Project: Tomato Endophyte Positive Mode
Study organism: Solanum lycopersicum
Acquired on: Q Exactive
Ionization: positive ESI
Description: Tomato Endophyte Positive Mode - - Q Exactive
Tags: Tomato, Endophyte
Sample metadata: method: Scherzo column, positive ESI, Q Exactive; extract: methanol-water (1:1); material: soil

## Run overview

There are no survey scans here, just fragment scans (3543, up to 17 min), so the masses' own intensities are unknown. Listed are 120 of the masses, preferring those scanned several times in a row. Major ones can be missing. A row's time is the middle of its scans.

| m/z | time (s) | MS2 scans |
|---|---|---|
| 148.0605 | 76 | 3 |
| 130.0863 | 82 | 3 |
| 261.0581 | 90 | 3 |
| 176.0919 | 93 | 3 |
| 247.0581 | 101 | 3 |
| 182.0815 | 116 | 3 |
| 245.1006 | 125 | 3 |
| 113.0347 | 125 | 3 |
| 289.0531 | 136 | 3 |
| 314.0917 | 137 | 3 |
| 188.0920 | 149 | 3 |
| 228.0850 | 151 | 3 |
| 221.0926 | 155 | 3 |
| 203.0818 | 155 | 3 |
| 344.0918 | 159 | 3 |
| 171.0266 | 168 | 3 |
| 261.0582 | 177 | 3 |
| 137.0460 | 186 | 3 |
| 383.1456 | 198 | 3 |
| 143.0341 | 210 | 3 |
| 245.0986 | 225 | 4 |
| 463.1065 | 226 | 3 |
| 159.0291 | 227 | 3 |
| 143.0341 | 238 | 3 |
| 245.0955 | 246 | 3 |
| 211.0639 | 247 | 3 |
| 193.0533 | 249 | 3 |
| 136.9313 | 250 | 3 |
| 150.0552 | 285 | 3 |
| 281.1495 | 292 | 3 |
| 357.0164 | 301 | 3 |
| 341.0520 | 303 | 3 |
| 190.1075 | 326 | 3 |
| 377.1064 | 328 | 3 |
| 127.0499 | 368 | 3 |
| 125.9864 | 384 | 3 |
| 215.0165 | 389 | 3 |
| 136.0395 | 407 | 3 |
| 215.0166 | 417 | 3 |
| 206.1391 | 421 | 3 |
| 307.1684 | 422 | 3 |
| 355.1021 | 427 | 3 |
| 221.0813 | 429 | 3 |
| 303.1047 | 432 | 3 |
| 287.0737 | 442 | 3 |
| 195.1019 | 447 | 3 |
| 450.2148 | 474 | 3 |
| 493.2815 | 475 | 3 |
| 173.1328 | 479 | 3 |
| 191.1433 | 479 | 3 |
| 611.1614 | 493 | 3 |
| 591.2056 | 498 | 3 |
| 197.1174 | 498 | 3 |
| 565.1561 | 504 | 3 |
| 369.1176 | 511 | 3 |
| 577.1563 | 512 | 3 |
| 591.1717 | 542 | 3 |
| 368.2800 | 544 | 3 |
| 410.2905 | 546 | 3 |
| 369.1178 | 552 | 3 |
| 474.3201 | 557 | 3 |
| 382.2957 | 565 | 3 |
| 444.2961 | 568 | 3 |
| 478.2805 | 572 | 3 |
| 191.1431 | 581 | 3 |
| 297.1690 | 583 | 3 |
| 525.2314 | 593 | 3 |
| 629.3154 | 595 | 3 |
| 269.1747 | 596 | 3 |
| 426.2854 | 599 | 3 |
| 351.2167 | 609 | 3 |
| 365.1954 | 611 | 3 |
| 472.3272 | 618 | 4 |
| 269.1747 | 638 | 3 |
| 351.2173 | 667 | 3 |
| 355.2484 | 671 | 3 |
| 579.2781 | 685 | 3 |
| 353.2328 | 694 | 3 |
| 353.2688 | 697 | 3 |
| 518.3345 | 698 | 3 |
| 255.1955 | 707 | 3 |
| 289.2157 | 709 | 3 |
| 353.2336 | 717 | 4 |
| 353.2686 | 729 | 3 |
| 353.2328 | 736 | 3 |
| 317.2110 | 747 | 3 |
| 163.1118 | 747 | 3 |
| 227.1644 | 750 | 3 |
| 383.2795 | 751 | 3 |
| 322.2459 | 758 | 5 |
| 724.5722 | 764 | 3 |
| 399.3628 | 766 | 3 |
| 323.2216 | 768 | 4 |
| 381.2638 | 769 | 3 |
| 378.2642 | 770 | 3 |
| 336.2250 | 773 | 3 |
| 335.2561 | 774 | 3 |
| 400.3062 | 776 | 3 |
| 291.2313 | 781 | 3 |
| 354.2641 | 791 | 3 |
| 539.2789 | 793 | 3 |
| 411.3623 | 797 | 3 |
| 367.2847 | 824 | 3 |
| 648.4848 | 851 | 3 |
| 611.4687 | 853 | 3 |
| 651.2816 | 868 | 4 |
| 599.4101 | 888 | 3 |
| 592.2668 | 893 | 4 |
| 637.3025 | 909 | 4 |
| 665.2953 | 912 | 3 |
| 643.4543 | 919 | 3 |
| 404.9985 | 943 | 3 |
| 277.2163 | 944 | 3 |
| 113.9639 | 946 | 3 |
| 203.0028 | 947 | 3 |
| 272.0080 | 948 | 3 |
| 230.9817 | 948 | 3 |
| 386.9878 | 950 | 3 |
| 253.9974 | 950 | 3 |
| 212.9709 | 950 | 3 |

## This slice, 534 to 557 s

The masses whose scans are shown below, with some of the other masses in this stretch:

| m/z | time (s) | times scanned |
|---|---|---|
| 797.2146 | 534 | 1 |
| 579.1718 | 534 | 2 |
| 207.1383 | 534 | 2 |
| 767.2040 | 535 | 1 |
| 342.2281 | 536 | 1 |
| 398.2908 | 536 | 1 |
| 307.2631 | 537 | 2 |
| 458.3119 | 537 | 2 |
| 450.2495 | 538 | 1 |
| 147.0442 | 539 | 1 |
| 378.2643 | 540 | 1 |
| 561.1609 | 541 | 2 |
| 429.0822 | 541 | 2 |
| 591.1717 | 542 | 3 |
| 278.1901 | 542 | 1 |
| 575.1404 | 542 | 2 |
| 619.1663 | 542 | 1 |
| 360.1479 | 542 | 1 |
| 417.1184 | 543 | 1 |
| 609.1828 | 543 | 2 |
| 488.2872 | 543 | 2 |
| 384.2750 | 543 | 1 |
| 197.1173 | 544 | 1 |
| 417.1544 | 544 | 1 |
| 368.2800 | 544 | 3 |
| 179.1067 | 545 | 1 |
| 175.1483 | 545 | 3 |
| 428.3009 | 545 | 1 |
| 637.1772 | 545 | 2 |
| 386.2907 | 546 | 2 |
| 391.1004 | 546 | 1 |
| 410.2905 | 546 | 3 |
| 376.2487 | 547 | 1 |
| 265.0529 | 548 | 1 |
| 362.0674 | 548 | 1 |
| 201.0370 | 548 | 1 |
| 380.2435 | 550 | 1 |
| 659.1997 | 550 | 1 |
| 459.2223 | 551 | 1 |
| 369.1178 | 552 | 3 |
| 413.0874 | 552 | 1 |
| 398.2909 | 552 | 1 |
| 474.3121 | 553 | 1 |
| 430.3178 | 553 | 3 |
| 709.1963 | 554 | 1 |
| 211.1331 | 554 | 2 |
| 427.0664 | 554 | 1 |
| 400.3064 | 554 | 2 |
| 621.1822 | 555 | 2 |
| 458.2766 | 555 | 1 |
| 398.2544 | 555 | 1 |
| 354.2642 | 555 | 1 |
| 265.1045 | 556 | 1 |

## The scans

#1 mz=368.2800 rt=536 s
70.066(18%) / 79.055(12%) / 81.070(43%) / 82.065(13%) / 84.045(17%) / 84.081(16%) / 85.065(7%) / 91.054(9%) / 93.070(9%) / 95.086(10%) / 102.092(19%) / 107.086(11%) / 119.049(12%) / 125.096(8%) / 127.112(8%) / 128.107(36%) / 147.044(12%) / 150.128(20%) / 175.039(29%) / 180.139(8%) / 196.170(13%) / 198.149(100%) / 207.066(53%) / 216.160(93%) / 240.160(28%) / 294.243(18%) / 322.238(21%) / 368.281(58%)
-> Tentative composition C21H38NO4+.
Fragment ions: 70.066: C4H8N+ | 79.055: C6H7+ | 81.070: C6H9+ | 82.065: C5H8N+ | 84.045: C4H6NO+ | 84.081: C5H10N+ | 85.065: C5H9O+ | 91.054: C7H7+ | 93.070: C7H9+ | 95.086: C7H11+ | 102.092: C5H12NO+ | 107.086: C8H11+ | 119.049: C8H7O+ | 125.096: C8H13O+ | 127.112: C8H15O+ | 128.107: C7H14NO+ | 147.044: C9H7O2+ | 150.128: C10H16N+ | 180.139: C11H18NO+ loss of C10H20O3 | 196.170: C12H22NO+ loss of C9H16O3 | 198.149: C11H20NO2+ loss of C10H18O2 | 216.160: C11H22NO3+ loss of C10H16O | 240.160: C13H22NO3+ loss of C8H16O | 294.243: C18H32NO2+ loss of C3H6O2 | 322.238: C19H32NO3+ loss of C2H6O | 368.281: C21H38NO4+ precursor

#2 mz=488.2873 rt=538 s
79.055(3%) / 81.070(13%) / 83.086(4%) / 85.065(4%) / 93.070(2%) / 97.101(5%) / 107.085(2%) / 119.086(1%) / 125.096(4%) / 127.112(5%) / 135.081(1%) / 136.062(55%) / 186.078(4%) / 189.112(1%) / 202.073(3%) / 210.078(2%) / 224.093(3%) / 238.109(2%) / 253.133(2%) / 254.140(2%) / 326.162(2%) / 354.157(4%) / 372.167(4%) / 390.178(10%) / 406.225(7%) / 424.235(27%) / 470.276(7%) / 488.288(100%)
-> Tentative composition C25H38N5O5+. A better scan would help confirm this.
Fragment ions: 79.055: C6H7+ | 81.070: C6H9+ | 83.086: C6H11+ | 85.065: C5H9O+ | 97.101: C7H13+ | 125.096: C8H13O+ | 127.112: C8H15O+ | 136.062: C5H6N5+ | 186.078: C9H8N5+ | 202.073: C9H8N5O+ | 224.093: C12H10N5+ | 326.162: C17H20N5O2+ loss of C8H18O3 | 372.167: C18H22N5O4+ loss of C7H16O | 390.178: C18H24N5O5+ loss of C7H14 | 406.225: C23H28N5O2+ | 424.235: C23H30N5O3+ | 470.276: C25H36N5O4+ loss of H2O | 488.288: C25H38N5O5+ precursor

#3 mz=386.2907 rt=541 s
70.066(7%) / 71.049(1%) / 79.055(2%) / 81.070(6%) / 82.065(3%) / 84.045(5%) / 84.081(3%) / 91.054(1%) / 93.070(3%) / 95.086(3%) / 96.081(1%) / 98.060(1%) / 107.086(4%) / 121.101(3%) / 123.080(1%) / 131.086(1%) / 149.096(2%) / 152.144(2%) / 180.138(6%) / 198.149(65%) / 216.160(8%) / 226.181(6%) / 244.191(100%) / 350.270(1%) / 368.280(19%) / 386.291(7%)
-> Ion C21H40NO5+, likely [M+H]+ of C21H39NO5; structure open.
Fragment ions: 70.066: C4H8N+ | 81.070: C6H9+ | 84.045: C4H6NO+ | 180.138: C11H18NO+ | 198.149: C11H20NO2+ loss of C10H20O3 | 216.160: C11H22NO3+ loss of C10H18O2 | 226.181: C13H24NO2+ loss of C8H16O3 | 244.191: C13H26NO3+ loss of C8H14O2 | 368.280: C21H38NO4+ loss of H2O | 386.291: C21H40NO5+ precursor

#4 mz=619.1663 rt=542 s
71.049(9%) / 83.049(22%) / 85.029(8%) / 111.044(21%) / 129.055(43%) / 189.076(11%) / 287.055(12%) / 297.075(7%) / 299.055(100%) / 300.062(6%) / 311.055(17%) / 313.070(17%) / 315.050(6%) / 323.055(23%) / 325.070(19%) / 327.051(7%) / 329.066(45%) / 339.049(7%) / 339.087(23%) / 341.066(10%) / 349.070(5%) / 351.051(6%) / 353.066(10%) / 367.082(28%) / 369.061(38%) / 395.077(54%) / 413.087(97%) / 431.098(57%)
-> Ion C29H31O15+, likely [M+H]+ of C29H30O15; structure open.
Ranked candidates for C29H30O15 [M+H]+: 0.12 CC(=O)OC1C(O)C(C)OC(OC2C(=O)C(O)C(C)OC2c2c(O)cc3oc(-c4ccc(O)c(O)c4)cc(=O)c3c2O)C1O (in silico) | 0.03 CC(=O)OC1C(C)OC(OC2C(=O)C(O)C(C)OC2c2c(O)cc3oc(-c4ccc(O)c(O)c4)cc(=O)c3c2O)C(O)C1O (in silico) | 0.85 other
Fragment ions: 71.049: C4H7O+ | 83.049: C5H7O+ | 85.029: C4H5O2+ | 111.044: C6H7O2+ | 129.055: C6H9O3+ | 189.076: C8H13O5+ | 287.055: C15H11O6+ | 297.075: C17H13O5+ | 299.055: C16H11O6+ | 311.055: C17H11O6+ | 313.070: C17H13O6+ | 315.050: C16H11O7+ | 323.055: C18H11O6+ | 325.070: C18H13O6+ | 327.051: C17H11O7+ | 329.066: C17H13O7+ | 339.049: C18H11O7+ | 339.087: C19H15O6+ | 341.066: C18H13O7+ | 349.070: C20H13O6+ | 351.051: C19H11O7+ | 353.066: C19H13O7+ | 367.082: C20H15O7+ | 369.061: C19H13O8+ | 395.077: C21H15O8+ | 413.087: C21H17O9+ | 431.098: C21H19O10+ loss of C8H12O5

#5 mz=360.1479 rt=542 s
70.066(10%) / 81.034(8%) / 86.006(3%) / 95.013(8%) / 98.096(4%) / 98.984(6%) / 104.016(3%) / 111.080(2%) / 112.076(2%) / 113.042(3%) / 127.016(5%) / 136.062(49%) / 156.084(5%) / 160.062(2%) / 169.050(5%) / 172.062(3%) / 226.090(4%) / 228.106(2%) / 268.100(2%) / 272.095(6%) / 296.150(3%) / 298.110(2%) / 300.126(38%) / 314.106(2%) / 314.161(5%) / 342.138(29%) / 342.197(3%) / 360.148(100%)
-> Losses from the precursor: H2O to 342.138, C2H4O2 to 300.126. By mass alone: 136.062 C5H6N5+, 98.096 C6H12N+, 95.013 C5H3O2+, 81.034 C5H5O+, 70.066 C4H8N+. Often a marker: 136.062 (protonated adenine), 70.066 (proline immonium); isomers are possible. No confident formula. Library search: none.

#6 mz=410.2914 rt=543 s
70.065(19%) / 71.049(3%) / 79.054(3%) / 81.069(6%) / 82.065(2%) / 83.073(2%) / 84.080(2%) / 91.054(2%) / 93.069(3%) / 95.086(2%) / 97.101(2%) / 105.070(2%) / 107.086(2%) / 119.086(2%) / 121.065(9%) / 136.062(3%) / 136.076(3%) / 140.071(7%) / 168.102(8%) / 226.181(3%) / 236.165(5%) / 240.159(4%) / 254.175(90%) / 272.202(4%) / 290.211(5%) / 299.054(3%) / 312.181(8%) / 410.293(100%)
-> Tentative composition C23H40NO5+. A better scan would help confirm this.
Fragment ions: 70.065: C4H8N+ | 81.069: C6H9+ | 121.065: C8H9O+ | 140.071: C7H10NO2+ | 168.102: C9H14NO2+ | 236.165: C14H22NO2+ loss of C9H18O3 | 240.159: C13H22NO3+ loss of C10H18O2 | 254.175: C14H24NO3+ loss of C9H16O2 | 290.211: C18H28NO2+ loss of C5H12O3 | 312.181: C16H26NO5+ loss of C7H14 | 410.293: C23H40NO5+ precursor

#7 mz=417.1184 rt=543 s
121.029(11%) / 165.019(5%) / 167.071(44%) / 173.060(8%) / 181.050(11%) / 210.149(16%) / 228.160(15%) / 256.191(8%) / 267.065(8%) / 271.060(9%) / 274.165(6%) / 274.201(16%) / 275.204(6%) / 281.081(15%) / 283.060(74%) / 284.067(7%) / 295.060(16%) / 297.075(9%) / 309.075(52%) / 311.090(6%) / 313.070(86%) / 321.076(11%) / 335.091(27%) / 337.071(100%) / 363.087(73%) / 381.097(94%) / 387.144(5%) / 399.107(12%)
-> Ion formula C21H21O9+; adduct and structure open.
Fragment ions: 121.029: C7H5O2+ | 165.019: C8H5O4+ | 167.071: C9H11O3+ | 173.060: C11H9O2+ | 181.050: C9H9O4+ | 267.065: C16H11O4+ loss of C5H10O5 | 271.060: C15H11O5+ loss of C6H10O4 | 281.081: C17H13O4+ loss of C4H8O5 | 283.060: C16H11O5+ loss of C5H10O4 | 295.060: C17H11O5+ loss of C4H10O4 | 297.075: C17H13O5+ loss of C4H8O4 | 309.075: C18H13O5+ loss of C3H8O4 | 313.070: C17H13O6+ loss of C4H8O3 | 321.076: C19H13O5+ | 335.091: C20H15O5+ | 337.071: C19H13O6+ | 363.087: C21H15O6+ loss of 3 H2O | 381.097: C21H17O7+ loss of 2 H2O | 399.107: C21H19O8+ loss of H2O

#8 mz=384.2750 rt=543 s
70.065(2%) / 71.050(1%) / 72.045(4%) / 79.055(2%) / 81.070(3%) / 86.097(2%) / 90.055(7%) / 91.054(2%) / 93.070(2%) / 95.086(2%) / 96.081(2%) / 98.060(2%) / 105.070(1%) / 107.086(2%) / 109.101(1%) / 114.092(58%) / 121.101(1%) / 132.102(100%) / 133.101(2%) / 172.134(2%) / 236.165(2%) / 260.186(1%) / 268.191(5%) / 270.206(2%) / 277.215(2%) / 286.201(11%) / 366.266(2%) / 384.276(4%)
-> Ion C21H38NO5+, likely [M+H]+ of C21H37NO5; structure open.
Fragment ions: 72.045: C3H6NO+ | 90.055: C3H8NO2+ | 114.092: C6H12NO+ | 132.102: C6H14NO2+ | 268.191: C15H26NO3+ loss of C6H12O2 | 286.201: C15H28NO4+ loss of C6H10O | 384.276: C21H38NO5+ precursor

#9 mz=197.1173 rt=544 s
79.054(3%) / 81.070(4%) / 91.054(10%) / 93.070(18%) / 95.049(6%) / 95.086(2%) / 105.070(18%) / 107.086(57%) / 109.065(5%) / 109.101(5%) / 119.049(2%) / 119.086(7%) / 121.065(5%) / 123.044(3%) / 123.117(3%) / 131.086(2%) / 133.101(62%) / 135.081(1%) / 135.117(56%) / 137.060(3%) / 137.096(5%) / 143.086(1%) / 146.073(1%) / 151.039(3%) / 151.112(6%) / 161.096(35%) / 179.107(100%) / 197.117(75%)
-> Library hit: Loliolide; C11H16O3; [M+H]+; CC1(C)CC(O)CC2(C)OC(=O)C=C12. A positional isomer or stereoisomer could give the same spectrum.
Fragment ions: 79.054: C6H7+ loss of C5H10O3 | 81.070: C6H9+ loss of C5H8O3 | 91.054: C7H7+ loss of C4H10O3 | 93.070: C7H9+ loss of C4H8O3 | 95.049: C6H7O+ loss of C5H10O2 | 95.086: C7H11+ loss of C4H6O3 | 105.070: C8H9+ loss of C3H8O3 | 107.086: C8H11+ loss of C3H6O3 | 109.065: C7H9O+ loss of C4H8O2 | 109.101: C8H13+ loss of C3H4O3 | 119.049: C8H7O+ | 119.086: C9H11+ loss of C2H6O3 | 121.065: C8H9O+ loss of C3H8O2 | 123.044: C7H7O2+ loss of C4H10O | 123.117: C9H15+ loss of C2H2O3 | 131.086: C10H11+ | 133.101: C10H13+ loss of CH2O2 + H2O | 135.081: C9H11O+ loss of C2H6O2 | 135.117: C10H15+ loss of CH2O3 | 137.060: C8H9O2+ loss of C3H8O | 137.096: C9H13O+ loss of C2H4O2 | 143.086: C11H11+ loss of 3 H2O | 151.112: C10H15O+ loss of CH2O2 | 161.096: C11H13O+ loss of 2 H2O | 179.107: C11H15O2+ loss of H2O | 197.117: C11H17O3+ precursor

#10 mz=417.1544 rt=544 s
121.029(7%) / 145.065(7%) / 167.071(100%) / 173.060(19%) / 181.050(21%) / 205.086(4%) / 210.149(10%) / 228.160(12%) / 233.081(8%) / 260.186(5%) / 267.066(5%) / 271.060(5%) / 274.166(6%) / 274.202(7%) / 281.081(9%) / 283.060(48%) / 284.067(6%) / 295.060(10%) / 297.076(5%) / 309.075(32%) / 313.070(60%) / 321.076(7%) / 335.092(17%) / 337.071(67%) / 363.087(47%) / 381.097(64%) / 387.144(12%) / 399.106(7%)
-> Ion C22H25O8+, likely [M+H]+ of C22H24O8; structure open.
Fragment ions: 121.029: C7H5O2+ | 145.065: C10H9O+ | 167.071: C9H11O3+ | 173.060: C11H9O2+ | 181.050: C9H9O4+ | 233.081: C13H13O4+ loss of C9H12O4 | 267.066: C16H11O4+ loss of C6H14O4 | 271.060: C15H11O5+ loss of C7H14O3 | 281.081: C17H13O4+ loss of C5H12O4 | 283.060: C16H11O5+ loss of C6H14O3 | 297.076: C17H13O5+ loss of C5H12O3 | 313.070: C17H13O6+ loss of C5H12O2 | 321.076: C19H13O5+ | 335.092: C20H15O5+ | 337.071: C19H13O6+ | 387.144: C21H23O7+ loss of CH2O

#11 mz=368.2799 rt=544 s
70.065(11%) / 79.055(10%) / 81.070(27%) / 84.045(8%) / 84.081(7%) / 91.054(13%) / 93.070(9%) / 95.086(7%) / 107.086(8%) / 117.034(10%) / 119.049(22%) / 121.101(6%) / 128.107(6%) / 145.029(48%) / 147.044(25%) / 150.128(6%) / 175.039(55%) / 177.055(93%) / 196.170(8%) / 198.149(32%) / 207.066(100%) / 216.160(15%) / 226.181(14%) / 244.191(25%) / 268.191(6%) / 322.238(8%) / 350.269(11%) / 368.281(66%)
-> Comes out with scan 3, and together they fit one molecule, C21H39NO5, as [M+H]+ there and [M+H-H2O]+ here. The ion is then C21H38NO4+.
Fragment ions: 70.065: C4H8N+ | 79.055: C6H7+ | 81.070: C6H9+ | 84.045: C4H6NO+ | 84.081: C5H10N+ | 91.054: C7H7+ | 93.070: C7H9+ | 95.086: C7H11+ | 107.086: C8H11+ | 117.034: C8H5O+ | 119.049: C8H7O+ | 121.101: C9H13+ | 128.107: C7H14NO+ | 145.029: C9H5O2+ | 147.044: C9H7O2+ | 150.128: C10H16N+ | 177.055: C10H9O3+ | 196.170: C12H22NO+ loss of C9H16O3 | 198.149: C11H20NO2+ loss of C10H18O2 | 216.160: C11H22NO3+ loss of C10H16O | 226.181: C13H24NO2+ loss of C8H14O2 | 244.191: C13H26NO3+ loss of C8H12O | 268.191: C15H26NO3+ loss of C6H12O | 322.238: C19H32NO3+ loss of C2H6O | 350.269: C21H36NO3+ loss of H2O | 368.281: C21H38NO4+ precursor

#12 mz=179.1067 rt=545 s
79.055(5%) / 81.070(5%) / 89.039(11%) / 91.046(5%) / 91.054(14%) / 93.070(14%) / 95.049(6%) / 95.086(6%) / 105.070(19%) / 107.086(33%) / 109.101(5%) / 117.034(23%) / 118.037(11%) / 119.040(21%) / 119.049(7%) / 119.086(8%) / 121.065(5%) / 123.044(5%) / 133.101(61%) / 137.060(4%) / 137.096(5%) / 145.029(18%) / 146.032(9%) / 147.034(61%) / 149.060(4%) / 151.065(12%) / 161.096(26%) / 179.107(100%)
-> Comes out with scan 9, and the two masses fit one molecule, C11H16O3, as [M+H]+ there and [M+H-H2O]+ here. So this ion is probably C11H15O2+.
Ranked candidates: 0.10 Loliolide, CC1(C)CC(O)CC2(C)OC(=O)C=C12 as [M+H-H2O]+ | 0.09 CC12CCC(=O)C=C1CCCC2=O as [M+H]+ | 0.06 4,7a-dimethyl-2,3,6,7-tetrahydroindene-1,5-dione, CC1=C2CCC(=O)C2(C)CCC1=O as [M+H]+ | 0.75 other
Fragment ions: 79.055: C6H7+ loss of C5H8O2 | 81.070: C6H9+ loss of C5H6O2 | 89.039: C7H5+ loss of C4H10O2 | 91.054: C7H7+ loss of C4H8O2 | 93.070: C7H9+ loss of C4H6O2 | 95.049: C6H7O+ loss of C5H8O | 95.086: C7H11+ loss of C4H4O2 | 105.070: C8H9+ loss of C3H6O2 | 107.086: C8H11+ loss of C3H4O2 | 109.101: C8H13+ loss of C3H2O2 | 117.034: C8H5O+ | 119.049: C8H7O+ loss of C3H8O | 119.086: C9H11+ loss of C2H4O2 | 121.065: C8H9O+ loss of C3H6O | 123.044: C7H7O2+ loss of C4H8 | 133.101: C10H13+ loss of CH2O2 | 137.060: C8H9O2+ loss of C3H6 | 137.096: C9H13O+ loss of C2H2O | 149.060: C9H9O2+ loss of C2H6 | 161.096: C11H13O+ loss of H2O | 179.107: C11H15O2+ precursor

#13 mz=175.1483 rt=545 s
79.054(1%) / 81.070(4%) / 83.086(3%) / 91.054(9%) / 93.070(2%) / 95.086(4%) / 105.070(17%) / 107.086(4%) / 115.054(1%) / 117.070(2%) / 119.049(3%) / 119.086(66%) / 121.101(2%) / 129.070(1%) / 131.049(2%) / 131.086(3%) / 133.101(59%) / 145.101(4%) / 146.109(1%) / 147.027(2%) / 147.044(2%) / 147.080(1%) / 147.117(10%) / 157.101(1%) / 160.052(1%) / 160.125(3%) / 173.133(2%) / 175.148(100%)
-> Ion formula C13H19+; adduct and structure open.
Ranked candidates for C13H20O [M+H-H2O]+: 0.12 2,5,5-trimethyl-1,3,6,7-tetrahydronaphthalen-2-ol, CC1(O)CC=C2C(=CCCC2(C)C)C1 | 0.03 CC1=CC2=CC(O)CC(C)(C)C2CC1 (in silico) | 0.85 other
Fragment ions: 81.070: C6H9+ loss of C7H10 | 83.086: C6H11+ loss of C7H8 | 91.054: C7H7+ loss of C6H12 | 95.086: C7H11+ loss of C6H8 | 105.070: C8H9+ loss of C5H10 | 107.086: C8H11+ loss of C5H8 | 119.086: C9H11+ loss of C4H8 | 131.086: C10H11+ loss of C3H8 | 133.101: C10H13+ loss of C3H6 | 145.101: C11H13+ loss of C2H6 | 147.117: C11H15+ loss of C2H4 | 175.148: C13H19+ precursor

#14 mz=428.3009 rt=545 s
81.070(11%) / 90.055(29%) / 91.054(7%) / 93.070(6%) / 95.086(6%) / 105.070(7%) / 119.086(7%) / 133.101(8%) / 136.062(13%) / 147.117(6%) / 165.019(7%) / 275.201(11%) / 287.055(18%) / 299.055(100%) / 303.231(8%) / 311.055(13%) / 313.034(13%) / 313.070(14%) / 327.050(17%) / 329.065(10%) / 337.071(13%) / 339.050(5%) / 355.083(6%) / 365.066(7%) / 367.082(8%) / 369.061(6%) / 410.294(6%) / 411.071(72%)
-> By mass alone: 147.117 C11H15+, 136.062 C5H6N5+, 133.101 C10H13+, 119.086 C9H11+, 105.070 C8H9+, 95.086 C7H11+, 93.070 C7H9+, 91.054 C7H7+, 90.055 C3H8NO2+, 81.070 C6H9+. No confident formula. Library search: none.

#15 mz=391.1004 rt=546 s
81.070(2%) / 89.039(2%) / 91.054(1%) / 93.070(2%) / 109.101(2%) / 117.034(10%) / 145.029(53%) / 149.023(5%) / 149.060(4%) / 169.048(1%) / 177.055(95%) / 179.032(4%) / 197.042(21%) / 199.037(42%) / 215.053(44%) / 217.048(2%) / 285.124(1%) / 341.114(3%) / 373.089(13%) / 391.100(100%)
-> Likely 3-O-Feruloylquinic acid, COc1cc(C=CC(=O)OC2CC(O)(C(=O)O)CC(O)C2O)ccc1O (C17H20O9, [M+Na]+).
Ranked candidates for C17H20O9 [M+Na]+: 0.71 3-O-Feruloylquinic acid, COc1cc(C=CC(=O)OC2CC(O)(C(=O)O)CC(O)C2O)ccc1O | 0.09 4-Feruloylquinic acid, COc1cc(C=CC(=O)OC2C(O)CC(O)(C(=O)O)CC2O)ccc1O | 0.20 other
Fragment ions: 117.034: C8H5O+ | 145.029: C9H5O2+ | 149.023: C8H5O3+ | 149.060: C9H9O2+ from *C=Cc1ccc(O)c(OC)c1 | 177.055: C10H9O3+ feruloyl acylium | 179.032: C7H8NaO4+ | 197.042: C7H10NaO5+ loss of C10H10O4 | 199.037: C10H8NaO3+ loss of C7H12O6 | 215.053: C7H12NaO6+ loss of C10H8O3 | 373.089: C17H18NaO8+ loss of H2O | 391.100: C17H20NaO9+ precursor

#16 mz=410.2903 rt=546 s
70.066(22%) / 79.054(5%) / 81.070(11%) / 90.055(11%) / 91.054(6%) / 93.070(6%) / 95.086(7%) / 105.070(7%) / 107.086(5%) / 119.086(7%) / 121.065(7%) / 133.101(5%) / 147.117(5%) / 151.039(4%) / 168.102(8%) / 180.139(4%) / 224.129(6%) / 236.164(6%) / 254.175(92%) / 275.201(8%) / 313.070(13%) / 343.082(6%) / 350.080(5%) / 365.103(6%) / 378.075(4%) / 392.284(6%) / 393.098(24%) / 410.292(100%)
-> By mass alone: 147.117 C11H15+, 133.101 C10H13+, 121.065 C8H9O+, 119.086 C9H11+, 105.070 C8H9+, 95.086 C7H11+, 93.070 C7H9+, 91.054 C7H7+, 90.055 C3H8NO2+, 81.070 C6H9+, 79.054 C6H7+, 70.066 C4H8N+. Often a marker: 70.066 (proline immonium); isomers are possible. Candidate ion formulas, none certain: C23H40NO5+, score 0.37. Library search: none.

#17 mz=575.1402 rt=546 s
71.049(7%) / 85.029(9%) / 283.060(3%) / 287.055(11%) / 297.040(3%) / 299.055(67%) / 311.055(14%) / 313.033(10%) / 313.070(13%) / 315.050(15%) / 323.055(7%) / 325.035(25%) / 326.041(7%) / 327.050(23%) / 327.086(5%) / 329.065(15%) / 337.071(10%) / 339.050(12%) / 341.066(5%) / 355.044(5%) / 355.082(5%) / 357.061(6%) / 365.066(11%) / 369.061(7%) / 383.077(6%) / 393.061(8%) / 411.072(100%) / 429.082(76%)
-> Ion C27H27O14+, likely [M+H]+ of C27H26O14; structure open.
Fragment ions: 71.049: C4H7O+ | 85.029: C4H5O2+ | 287.055: C15H11O6+ | 299.055: C16H11O6+ | 311.055: C17H11O6+ | 313.033: C16H9O7+ | 313.070: C17H13O6+ | 315.050: C16H11O7+ | 323.055: C18H11O6+ | 325.035: C17H9O7+ | 327.050: C17H11O7+ | 327.086: C18H15O6+ | 329.065: C17H13O7+ | 337.071: C19H13O6+ | 339.050: C18H11O7+ | 341.066: C18H13O7+ | 355.044: C18H11O8+ | 355.082: C19H15O7+ | 357.061: C18H13O8+ | 365.066: C20H13O7+ | 369.061: C19H13O8+ | 383.077: C20H15O8+ loss of C7H12O6 | 393.061: C21H13O8+ loss of C6H14O6 | 411.072: C21H15O9+ loss of C6H12O5 | 429.082: C21H17O10+ loss of C6H10O4

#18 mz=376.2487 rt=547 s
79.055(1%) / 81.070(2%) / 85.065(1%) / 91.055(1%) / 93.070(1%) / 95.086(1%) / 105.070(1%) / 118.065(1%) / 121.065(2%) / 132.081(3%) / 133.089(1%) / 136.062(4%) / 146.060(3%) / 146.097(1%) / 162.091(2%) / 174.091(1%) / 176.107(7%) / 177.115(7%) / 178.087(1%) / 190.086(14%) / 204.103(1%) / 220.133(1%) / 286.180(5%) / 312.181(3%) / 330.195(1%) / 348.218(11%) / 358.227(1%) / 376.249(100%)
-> Ion C22H34NO4+, likely [M+H]+ of C22H33NO4; structure open. A better scan would help confirm this.
Fragment ions: 79.055: C6H7+ | 81.070: C6H9+ | 85.065: C5H9O+ | 91.055: C7H7+ | 93.070: C7H9+ | 95.086: C7H11+ | 105.070: C8H9+ | 118.065: C8H8N+ | 121.065: C8H9O+ | 132.081: C9H10N+ | 146.060: C9H8NO+ | 146.097: C10H12N+ | 162.091: C10H12NO+ | 174.091: C11H12NO+ | 176.107: C11H14NO+ | 178.087: C10H12NO2+ loss of C12H22O2 | 190.086: C11H12NO2+ loss of C11H22O2 | 204.103: C12H14NO2+ loss of C10H20O2 | 220.133: C13H18NO2+ loss of C9H16O2 | 286.180: C18H24NO2+ loss of C4H10O2 | 348.218: C20H30NO4+ loss of C2H4 | 376.249: C22H34NO4+ precursor

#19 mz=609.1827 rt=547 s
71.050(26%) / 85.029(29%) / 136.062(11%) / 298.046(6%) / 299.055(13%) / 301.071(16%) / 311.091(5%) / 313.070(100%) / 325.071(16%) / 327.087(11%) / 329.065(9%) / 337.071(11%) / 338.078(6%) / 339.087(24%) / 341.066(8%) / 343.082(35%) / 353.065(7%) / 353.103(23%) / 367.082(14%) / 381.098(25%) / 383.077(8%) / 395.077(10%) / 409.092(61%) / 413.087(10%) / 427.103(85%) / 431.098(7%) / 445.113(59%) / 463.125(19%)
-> [M+H]+ of C28H32O15; a weak lead is COc1cc2oc(-c3ccc(O)c(O)c3)cc(=O)c2c(O)c1C1OC(CO)C(O)C(O)C1OC1OC(C)C(O)C(O)C1O or something close to it.
Fragment ions: 71.050: C4H7O+ | 85.029: C4H5O2+ | 299.055: C16H11O6+ | 301.071: C16H13O6+ | 311.091: C18H15O5+ | 313.070: C17H13O6+ | 325.071: C18H13O6+ | 327.087: C18H15O6+ | 329.065: C17H13O7+ | 337.071: C19H13O6+ | 339.087: C19H15O6+ | 341.066: C18H13O7+ | 343.082: C18H15O7+ | 353.065: C19H13O7+ | 353.103: C20H17O6+ | 367.082: C20H15O7+ | 381.098: C21H17O7+ | 383.077: C20H15O8+ | 413.087: C21H17O9+ loss of C7H16O6 | 427.103: C22H19O9+ loss of C6H14O6 | 431.098: C21H19O10+ loss of C7H14O5 | 445.113: C22H21O10+ loss of C6H12O5 | 463.125: C22H23O11+ loss of C6H10O4

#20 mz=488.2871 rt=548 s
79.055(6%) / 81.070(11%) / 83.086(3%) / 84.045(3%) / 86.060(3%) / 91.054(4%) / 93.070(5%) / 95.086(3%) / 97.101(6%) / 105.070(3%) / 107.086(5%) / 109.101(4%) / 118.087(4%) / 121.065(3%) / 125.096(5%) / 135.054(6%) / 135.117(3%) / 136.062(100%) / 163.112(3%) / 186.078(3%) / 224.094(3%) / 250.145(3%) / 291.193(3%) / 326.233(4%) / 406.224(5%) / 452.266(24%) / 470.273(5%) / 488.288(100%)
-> Tentative composition C25H38N5O5+.
Fragment ions: 79.055: C6H7+ | 81.070: C6H9+ | 91.054: C7H7+ | 93.070: C7H9+ | 97.101: C7H13+ | 107.086: C8H11+ | 125.096: C8H13O+ | 136.062: C5H6N5+ | 406.224: C23H28N5O2+ | 452.266: C25H34N5O3+ loss of 2 H2O | 488.288: C25H38N5O5+ precursor

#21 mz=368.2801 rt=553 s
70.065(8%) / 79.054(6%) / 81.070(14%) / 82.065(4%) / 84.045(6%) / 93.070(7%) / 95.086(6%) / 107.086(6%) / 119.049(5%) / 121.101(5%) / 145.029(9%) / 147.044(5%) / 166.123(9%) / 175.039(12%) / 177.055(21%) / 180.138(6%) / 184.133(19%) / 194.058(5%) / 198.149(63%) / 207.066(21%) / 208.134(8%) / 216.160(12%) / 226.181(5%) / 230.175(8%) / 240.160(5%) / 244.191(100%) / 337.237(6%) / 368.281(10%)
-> Elutes with scan 3, and the two masses fit one molecule, C21H39NO5, as [M+H]+ there and [M+H-H2O]+ here. So this ion is probably C21H38NO4+.
Fragment ions: 70.065: C4H8N+ | 79.054: C6H7+ | 81.070: C6H9+ | 82.065: C5H8N+ | 84.045: C4H6NO+ | 93.070: C7H9+ | 95.086: C7H11+ | 107.086: C8H11+ | 119.049: C8H7O+ | 121.101: C9H13+ | 145.029: C9H5O2+ | 147.044: C9H7O2+ | 166.123: C10H16NO+ | 177.055: C10H9O3+ | 180.138: C11H18NO+ loss of C10H20O3 | 184.133: C10H18NO2+ loss of C11H20O2 | 198.149: C11H20NO2+ loss of C10H18O2 | 208.134: C12H18NO2+ loss of C9H20O2 | 216.160: C11H22NO3+ loss of C10H16O | 226.181: C13H24NO2+ loss of C8H14O2 | 230.175: C12H24NO3+ loss of C9H14O | 240.160: C13H22NO3+ loss of C8H16O | 244.191: C13H26NO3+ loss of C8H12O | 337.237: C20H33O4+ loss of CH5N | 368.281: C21H38NO4+ precursor

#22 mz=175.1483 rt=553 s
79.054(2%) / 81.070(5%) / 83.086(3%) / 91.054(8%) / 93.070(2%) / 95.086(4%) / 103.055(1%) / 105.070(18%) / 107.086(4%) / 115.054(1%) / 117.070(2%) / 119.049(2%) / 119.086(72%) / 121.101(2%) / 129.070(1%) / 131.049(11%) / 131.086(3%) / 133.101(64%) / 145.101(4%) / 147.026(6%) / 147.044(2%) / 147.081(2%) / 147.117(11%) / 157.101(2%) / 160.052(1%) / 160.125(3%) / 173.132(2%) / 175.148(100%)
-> Ion formula C13H19+; adduct and structure open.
Ranked candidates for C13H20O [M+H-H2O]+: 0.12 2,5,5-trimethyl-1,3,6,7-tetrahydronaphthalen-2-ol, CC1(O)CC=C2C(=CCCC2(C)C)C1 | 0.03 CC1=CC2=CC(O)CC(C)(C)C2CC1 (in silico) | 0.85 other
Fragment ions: 81.070: C6H9+ loss of C7H10 | 91.054: C7H7+ loss of C6H12 | 95.086: C7H11+ loss of C6H8 | 105.070: C8H9+ loss of C5H10 | 107.086: C8H11+ loss of C5H8 | 119.086: C9H11+ loss of C4H8 | 131.086: C10H11+ loss of C3H8 | 133.101: C10H13+ loss of C3H6 | 145.101: C11H13+ loss of C2H6 | 147.117: C11H15+ loss of C2H4 | 175.148: C13H19+ precursor

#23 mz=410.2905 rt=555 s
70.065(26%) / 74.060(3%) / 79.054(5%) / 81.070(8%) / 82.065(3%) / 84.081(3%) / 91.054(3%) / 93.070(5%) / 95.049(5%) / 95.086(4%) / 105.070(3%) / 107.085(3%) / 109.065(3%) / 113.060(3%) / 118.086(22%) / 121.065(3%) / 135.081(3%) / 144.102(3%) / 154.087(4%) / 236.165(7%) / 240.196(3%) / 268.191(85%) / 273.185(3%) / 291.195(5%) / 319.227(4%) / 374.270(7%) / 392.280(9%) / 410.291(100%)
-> Ion formula C23H40NO5+; adduct and structure open.
Fragment ions: 70.065: C4H8N+ | 79.054: C6H7+ | 81.070: C6H9+ | 93.070: C7H9+ | 95.049: C6H7O+ | 95.086: C7H11+ | 113.060: C6H9O2+ | 118.086: C5H12NO2+ | 154.087: C8H12NO2+ | 236.165: C14H22NO2+ loss of C9H18O3 | 268.191: C15H26NO3+ loss of C8H14O2 | 291.195: C18H27O3+ loss of C5H13NO2 | 319.227: C20H31O3+ loss of C3H9NO2 | 374.270: C23H36NO3+ loss of 2 H2O | 392.280: C23H38NO4+ loss of H2O | 410.291: C23H40NO5+ precursor

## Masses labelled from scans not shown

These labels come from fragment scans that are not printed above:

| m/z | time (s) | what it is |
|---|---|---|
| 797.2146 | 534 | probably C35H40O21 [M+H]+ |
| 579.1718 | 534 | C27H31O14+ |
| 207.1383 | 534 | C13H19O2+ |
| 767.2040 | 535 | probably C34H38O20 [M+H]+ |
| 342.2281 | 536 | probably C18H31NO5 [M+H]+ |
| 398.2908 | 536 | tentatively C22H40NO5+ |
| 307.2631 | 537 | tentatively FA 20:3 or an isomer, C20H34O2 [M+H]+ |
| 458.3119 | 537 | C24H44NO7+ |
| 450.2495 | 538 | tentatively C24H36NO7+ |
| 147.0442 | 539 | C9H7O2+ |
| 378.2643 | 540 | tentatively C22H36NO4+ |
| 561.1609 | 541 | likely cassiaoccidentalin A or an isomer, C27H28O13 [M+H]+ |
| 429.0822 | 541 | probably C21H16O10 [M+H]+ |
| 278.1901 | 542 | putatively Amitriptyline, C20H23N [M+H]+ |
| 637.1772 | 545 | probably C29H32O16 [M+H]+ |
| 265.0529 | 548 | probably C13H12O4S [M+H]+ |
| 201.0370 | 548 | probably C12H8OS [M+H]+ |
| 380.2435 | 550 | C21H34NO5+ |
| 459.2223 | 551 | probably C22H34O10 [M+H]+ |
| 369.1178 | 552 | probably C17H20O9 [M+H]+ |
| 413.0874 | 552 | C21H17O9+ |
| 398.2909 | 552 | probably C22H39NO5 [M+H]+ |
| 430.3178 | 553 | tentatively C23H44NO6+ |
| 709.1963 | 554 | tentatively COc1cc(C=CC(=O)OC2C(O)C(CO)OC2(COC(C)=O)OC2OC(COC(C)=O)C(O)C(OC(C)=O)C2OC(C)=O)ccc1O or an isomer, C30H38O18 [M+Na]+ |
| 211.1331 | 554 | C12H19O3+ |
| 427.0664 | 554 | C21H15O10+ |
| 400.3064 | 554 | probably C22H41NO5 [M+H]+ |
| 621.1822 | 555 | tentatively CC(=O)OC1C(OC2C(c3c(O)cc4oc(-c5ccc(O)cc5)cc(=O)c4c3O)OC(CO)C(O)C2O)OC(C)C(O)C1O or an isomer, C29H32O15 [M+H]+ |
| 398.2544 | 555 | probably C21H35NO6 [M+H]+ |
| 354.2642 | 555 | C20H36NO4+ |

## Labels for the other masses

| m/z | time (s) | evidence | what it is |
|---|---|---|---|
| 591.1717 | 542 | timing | probably [M+H-H2O]+ of the molecule that gives 609.1828 (C28H32O15) |
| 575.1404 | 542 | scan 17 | probably C27H26O14 [M+H]+ |
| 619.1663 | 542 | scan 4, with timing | probably [M+H-H2O]+ of the molecule that gives 637.1772 (C29H32O16) |
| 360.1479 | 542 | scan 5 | unlabelled |
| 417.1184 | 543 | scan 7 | C21H21O9+ |
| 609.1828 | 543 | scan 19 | tentatively COc1cc2oc(-c3ccc(O)c(O)c3)cc(=O)c2c(O)c1C1OC(CO)C(O)C(O)C1OC1OC(C)C(O)C(O)C1O or an isomer, C28H32O15 [M+H]+ |
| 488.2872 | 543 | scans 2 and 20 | tentatively C25H38N5O5+ |
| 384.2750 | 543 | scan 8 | probably C21H37NO5 [M+H]+ |
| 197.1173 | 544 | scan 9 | putatively Loliolide, C11H16O3 [M+H]+ |
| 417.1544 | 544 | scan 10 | probably C22H24O8 [M+H]+ |
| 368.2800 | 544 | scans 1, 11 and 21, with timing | probably [M+H-H2O]+ of the molecule that gives 386.2907 (C21H39NO5) |
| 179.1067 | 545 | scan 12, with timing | probably [M+H-H2O]+ of the molecule that gives 197.1173 (putatively Loliolide) |
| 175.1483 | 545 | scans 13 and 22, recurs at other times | C13H19+ (perhaps background, or a peak's tail) |
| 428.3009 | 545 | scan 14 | unlabelled |
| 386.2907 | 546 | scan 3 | probably C21H39NO5 [M+H]+ |
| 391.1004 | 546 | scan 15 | likely 3-O-Feruloylquinic acid, C17H20O9 [M+Na]+ |
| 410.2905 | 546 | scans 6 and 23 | tentatively C23H40NO5+ |
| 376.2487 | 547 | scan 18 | probably C22H33NO4 [M+H]+ |
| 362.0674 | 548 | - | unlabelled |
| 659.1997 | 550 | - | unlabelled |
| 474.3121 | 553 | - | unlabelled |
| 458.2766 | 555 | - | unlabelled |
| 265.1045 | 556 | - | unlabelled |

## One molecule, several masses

- At 543 s, 2 masses probably come from one molecule, tentatively COc1cc2oc(-c3ccc(O)c(O)c3)cc(=O)c2c(O)c1C1OC(CO)C(O)C(O)C1OC1OC(C)C(O)C(O)C1O or an isomer (C28H32O15): 609.1828 [M+H]+ and 591.1717 [M+H-H2O]+.
- At 544 s, 2 masses probably come from one molecule, putatively Loliolide (C11H16O3): 197.1173 [M+H]+ and 179.1067 [M+H-H2O]+.
- At 545 s, 2 masses probably come from one molecule, C29H32O16: 637.1772 [M+H]+ and 619.1663 [M+H-H2O]+.
- At 546 s, 2 masses probably come from one molecule, C21H39NO5: 386.2907 [M+H]+ and 368.2800 [M+H-H2O]+.